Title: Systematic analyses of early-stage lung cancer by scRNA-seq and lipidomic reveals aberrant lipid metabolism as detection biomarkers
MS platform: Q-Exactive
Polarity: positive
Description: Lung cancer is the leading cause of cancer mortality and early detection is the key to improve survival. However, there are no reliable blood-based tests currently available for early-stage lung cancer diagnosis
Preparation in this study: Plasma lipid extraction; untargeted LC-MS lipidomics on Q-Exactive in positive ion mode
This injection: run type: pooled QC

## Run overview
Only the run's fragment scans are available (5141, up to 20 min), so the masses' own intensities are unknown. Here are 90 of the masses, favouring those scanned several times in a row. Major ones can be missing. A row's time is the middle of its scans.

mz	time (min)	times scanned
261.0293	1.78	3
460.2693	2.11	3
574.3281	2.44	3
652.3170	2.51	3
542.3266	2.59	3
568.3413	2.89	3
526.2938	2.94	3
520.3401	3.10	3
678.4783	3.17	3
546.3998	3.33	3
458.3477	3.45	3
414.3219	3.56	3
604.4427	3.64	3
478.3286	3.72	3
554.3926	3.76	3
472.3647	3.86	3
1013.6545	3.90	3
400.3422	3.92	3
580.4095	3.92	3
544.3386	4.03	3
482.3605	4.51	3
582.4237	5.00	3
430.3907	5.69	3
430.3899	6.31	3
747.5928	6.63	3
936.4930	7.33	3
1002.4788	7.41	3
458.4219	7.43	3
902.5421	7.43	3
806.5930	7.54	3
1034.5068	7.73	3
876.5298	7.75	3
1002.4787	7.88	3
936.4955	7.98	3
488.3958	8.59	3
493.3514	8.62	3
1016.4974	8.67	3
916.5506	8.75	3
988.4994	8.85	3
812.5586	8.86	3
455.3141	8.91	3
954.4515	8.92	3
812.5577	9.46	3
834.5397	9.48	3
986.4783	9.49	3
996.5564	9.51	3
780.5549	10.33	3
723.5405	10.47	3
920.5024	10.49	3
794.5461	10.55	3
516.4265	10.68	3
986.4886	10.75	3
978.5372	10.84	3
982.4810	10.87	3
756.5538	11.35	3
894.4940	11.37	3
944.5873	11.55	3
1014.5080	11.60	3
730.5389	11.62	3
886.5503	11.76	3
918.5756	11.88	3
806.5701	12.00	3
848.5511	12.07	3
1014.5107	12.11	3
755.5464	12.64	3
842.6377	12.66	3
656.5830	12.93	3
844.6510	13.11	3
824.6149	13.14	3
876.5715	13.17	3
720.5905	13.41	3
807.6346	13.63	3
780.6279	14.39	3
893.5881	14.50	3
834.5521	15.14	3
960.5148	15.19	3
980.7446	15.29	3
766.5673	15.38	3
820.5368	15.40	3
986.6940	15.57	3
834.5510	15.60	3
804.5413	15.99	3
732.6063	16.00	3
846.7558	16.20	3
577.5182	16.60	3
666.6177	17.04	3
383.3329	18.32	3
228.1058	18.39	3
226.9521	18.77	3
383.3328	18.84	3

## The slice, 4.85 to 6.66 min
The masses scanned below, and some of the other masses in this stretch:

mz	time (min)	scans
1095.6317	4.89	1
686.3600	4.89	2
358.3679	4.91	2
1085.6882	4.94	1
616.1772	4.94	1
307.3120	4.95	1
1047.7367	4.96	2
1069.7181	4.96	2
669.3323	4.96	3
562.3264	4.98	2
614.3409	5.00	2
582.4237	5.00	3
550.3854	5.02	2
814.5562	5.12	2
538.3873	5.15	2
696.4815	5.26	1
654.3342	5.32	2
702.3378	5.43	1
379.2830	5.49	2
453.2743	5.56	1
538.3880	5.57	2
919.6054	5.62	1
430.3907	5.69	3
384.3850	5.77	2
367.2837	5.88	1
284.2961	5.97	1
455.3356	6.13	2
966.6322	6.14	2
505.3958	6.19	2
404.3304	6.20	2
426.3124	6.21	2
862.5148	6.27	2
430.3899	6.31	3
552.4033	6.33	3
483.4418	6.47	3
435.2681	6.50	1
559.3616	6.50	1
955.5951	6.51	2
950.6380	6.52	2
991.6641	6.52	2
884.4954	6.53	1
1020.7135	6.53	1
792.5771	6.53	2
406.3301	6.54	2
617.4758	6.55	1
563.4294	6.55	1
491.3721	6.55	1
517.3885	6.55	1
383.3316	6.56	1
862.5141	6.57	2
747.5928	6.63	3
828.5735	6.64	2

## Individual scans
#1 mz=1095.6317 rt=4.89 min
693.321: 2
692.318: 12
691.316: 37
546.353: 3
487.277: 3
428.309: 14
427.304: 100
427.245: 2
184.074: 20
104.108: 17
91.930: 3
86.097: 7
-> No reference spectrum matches. No confident formula. Small ions: 104.108 C5H14NO+, 86.097 C5H12N+.

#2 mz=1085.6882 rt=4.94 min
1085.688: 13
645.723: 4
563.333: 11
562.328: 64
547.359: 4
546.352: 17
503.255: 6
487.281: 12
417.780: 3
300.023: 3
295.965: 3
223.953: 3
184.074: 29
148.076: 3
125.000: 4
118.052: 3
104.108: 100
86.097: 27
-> Tentative composition C52H108KN2O14P2+. Another ion of the same compound would help confirm this. (p = 0.89)

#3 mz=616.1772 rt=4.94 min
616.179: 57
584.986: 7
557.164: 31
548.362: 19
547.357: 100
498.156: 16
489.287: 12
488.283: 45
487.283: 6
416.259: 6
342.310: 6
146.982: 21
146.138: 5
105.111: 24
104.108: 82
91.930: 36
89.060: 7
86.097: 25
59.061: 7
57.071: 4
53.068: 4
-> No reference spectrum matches. No confident formula. Small ions: 104.108 C5H14NO+, 89.060 C4H9O2+, 86.097 C5H12N+, 59.061 C2H7N2+.

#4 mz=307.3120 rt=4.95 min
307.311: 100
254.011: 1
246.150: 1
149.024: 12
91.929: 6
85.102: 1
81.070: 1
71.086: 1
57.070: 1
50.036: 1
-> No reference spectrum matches. No confident formula. Small ions: 85.102 C6H13+, 81.070 C6H9+, 71.086 C5H11+, 57.070 C4H9+.

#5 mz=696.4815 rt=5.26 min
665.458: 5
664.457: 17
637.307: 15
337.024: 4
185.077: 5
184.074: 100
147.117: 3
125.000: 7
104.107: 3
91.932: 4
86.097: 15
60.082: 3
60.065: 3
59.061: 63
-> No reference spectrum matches. No confident formula. Mass differences fit CH4O to 664.457. Small ions: 86.097 C5H12N+, 59.061 C2H7N2+.

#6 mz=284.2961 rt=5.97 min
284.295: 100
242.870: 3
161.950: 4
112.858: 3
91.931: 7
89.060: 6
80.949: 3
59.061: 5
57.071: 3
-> Tentative composition C18H38NO+.

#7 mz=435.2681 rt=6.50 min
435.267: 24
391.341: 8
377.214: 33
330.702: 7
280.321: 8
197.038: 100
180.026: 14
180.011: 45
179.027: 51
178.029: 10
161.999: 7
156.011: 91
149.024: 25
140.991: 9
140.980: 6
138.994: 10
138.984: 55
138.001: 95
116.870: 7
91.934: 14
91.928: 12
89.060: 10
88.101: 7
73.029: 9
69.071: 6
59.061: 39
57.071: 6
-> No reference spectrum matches. No confident formula. Small ions: 89.060 C4H9O2+, 73.029 C3H5O2+, 69.071 C5H9+, 59.061 C2H7N2+, 57.071 C4H9+.

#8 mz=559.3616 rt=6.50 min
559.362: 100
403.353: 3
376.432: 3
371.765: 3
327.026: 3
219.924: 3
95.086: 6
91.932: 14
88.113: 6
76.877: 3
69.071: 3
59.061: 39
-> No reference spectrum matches. No confident formula. Small ions: 95.086 C7H11+, 88.113 C5H14N+, 69.071 C5H9+, 59.061 C2H7N2+.

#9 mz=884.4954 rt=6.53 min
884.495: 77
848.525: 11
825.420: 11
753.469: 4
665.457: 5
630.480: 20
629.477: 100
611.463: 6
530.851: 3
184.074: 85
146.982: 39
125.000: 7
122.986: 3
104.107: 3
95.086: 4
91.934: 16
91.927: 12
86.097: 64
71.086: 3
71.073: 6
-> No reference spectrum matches. No confident formula. Mass differences fit HCl to 848.525. Small ions: 86.097 C5H12N+.

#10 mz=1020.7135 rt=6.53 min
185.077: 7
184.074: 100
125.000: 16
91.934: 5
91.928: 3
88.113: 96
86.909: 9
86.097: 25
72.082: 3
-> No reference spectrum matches. No confident formula. Small ions: 88.113 C5H14N+, 86.097 C5H12N+.

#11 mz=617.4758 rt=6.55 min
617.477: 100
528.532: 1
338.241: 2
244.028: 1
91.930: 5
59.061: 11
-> Tentative composition C36H66NaO6+. This scan alone may not settle the call.

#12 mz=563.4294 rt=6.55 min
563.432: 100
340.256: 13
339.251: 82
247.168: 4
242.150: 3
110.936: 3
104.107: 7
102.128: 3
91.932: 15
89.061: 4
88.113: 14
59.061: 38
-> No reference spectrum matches. No confident formula. Small ions: 104.107 C5H14NO+, 89.061 C4H9O2+, 88.113 C5H14N+, 59.061 C2H7N2+.

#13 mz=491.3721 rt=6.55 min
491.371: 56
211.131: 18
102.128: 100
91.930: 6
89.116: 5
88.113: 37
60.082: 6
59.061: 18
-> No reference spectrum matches. No confident formula. Small ions: 102.128 C6H16N+, 88.113 C5H14N+, 60.082 C3H10N+, 59.061 C2H7N2+.

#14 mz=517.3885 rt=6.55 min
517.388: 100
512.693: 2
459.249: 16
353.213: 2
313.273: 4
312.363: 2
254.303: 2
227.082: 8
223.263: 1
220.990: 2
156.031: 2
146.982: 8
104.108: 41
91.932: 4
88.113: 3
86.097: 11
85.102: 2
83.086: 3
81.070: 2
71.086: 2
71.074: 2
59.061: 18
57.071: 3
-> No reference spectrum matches. No confident formula. Small ions: 104.108 C5H14NO+, 86.097 C5H12N+, 83.086 C6H11+, 59.061 C2H7N2+, 57.071 C4H9+.

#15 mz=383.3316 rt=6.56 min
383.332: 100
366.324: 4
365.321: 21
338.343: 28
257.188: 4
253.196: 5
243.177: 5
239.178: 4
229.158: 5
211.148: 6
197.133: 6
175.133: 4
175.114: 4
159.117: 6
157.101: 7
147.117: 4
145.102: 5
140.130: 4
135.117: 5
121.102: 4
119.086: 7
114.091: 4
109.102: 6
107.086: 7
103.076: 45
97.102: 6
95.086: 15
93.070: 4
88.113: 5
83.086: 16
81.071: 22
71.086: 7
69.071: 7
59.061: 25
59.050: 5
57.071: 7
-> Assigned product ions: 365.321 C27H41+, 83.086 C6H11+, 81.071 C6H9+. Tentative composition C27H43O+. (p = 0.84). Likely class: Steroids and steroid derivatives.
Possible structures (probability):
  alfacalcidol, C=C1C(=CC=C2CCCC3(C)C2CCC3C(C)CCCC(C)C)CC(O)CC1O as [M+H-H2O]+ (0.09)
  Calcidiol, C=C1CCC(O)CC1=CC=C1CCCC2(C)C1CCC2C(C)CCCC(C)(C)O as [M+H-H2O]+ (0.06)
  C=C1CCC=CC1=CC=C1CCCC2(C)C1CCC2C(C)CCCC(C)(C)O as [M+H]+ (0.03)
  not listed (0.82)

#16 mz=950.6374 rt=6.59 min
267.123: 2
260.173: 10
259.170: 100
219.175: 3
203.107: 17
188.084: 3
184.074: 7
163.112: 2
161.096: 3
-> Assigned ions: 259.170 C17H23O2+, 203.107 C13H15O2+. Tentative composition C56H88NO11+. (p = 0.51)

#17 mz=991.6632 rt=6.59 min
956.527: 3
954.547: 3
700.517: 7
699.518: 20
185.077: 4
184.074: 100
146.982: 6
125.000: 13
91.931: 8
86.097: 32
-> Probably LPC 16:0, C24H50NO7P, as [2M+H]+. Another ion of the same compound would help confirm this. (p = 0.80)

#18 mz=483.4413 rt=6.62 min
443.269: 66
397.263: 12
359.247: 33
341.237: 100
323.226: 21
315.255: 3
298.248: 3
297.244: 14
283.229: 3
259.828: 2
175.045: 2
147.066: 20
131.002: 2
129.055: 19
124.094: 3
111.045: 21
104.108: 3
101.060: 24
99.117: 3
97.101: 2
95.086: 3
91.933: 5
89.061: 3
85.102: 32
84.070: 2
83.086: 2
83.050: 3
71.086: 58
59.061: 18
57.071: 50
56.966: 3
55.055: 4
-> Assigned ions: 147.066 C6H11O4+, 111.045 C6H7O2+, 101.060 C5H9O2+, 85.102 C6H13+, 71.086 C5H11+, 57.071 C4H9+. Ion C30H59O4+, likely [M+H]+ of C30H58O4; structure open. Much of the strong signal is not assigned to this ion.

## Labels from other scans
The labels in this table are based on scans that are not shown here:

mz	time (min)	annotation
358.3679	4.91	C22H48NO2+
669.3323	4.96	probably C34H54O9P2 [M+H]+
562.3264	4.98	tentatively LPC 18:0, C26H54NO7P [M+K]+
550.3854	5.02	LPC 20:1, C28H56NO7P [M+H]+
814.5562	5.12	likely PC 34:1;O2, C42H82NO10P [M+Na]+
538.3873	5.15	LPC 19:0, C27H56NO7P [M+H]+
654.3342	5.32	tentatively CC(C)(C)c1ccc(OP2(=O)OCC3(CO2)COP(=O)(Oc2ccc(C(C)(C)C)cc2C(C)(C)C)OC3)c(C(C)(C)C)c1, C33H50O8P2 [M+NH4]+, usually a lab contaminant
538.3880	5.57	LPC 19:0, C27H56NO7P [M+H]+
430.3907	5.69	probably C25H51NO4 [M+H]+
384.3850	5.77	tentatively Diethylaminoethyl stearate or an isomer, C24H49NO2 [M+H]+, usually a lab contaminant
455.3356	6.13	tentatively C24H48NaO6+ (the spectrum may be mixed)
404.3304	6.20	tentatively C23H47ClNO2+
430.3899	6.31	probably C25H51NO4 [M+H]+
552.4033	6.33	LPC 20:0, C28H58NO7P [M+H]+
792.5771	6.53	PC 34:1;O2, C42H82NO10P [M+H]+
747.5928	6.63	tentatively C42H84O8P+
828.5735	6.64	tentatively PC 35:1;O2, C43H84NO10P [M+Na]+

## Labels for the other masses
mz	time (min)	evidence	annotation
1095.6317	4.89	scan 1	unlabelled
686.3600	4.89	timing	probably [M+NH4]+ of the molecule that gives 669.3323 (C34H54O9P2)
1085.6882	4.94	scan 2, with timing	probably [2M+K]+ of the molecule that gives 562.3264 (tentatively LPC 18:0)
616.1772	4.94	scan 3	unlabelled
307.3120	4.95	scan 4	unlabelled
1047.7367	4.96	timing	probably [2M+H]+ of the molecule that gives 562.3264 (tentatively LPC 18:0)
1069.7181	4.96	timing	probably [2M+Na]+ of the molecule that gives 562.3264 (tentatively LPC 18:0)
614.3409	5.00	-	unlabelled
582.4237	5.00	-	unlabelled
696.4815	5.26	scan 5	unlabelled
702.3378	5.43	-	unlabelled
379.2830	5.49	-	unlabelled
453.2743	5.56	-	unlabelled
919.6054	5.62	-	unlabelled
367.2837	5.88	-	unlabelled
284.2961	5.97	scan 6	tentatively C18H38NO+
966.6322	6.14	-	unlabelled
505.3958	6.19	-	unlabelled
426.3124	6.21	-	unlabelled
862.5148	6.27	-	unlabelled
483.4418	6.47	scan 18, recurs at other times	probably C30H58O4 [M+H]+ (the spectrum may be mixed) (perhaps background, or a peak's tail)
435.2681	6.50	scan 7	unlabelled
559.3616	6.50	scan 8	unlabelled
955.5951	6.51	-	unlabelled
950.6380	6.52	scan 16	tentatively C56H88NO11+
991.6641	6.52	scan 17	likely LPC 16:0, C24H50NO7P [2M+H]+
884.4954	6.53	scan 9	unlabelled
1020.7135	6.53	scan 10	unlabelled
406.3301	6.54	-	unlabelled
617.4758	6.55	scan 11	tentatively C36H66NaO6+
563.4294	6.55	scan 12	unlabelled
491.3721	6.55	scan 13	unlabelled
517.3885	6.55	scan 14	unlabelled
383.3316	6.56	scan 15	tentatively C27H43O+
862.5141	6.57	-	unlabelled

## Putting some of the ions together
- At 4.96 min, 2 masses probably come from one molecule, C34H54O9P2: 669.3323 [M+H]+ and 686.3600 [M+NH4]+.
- At 4.98 min, 4 masses probably come from one molecule, tentatively LPC 18:0 (C26H54NO7P): 562.3264 [M+K]+, 1047.7367 [2M+H]+, 1069.7181 [2M+Na]+ and 1085.6882 [2M+K]+.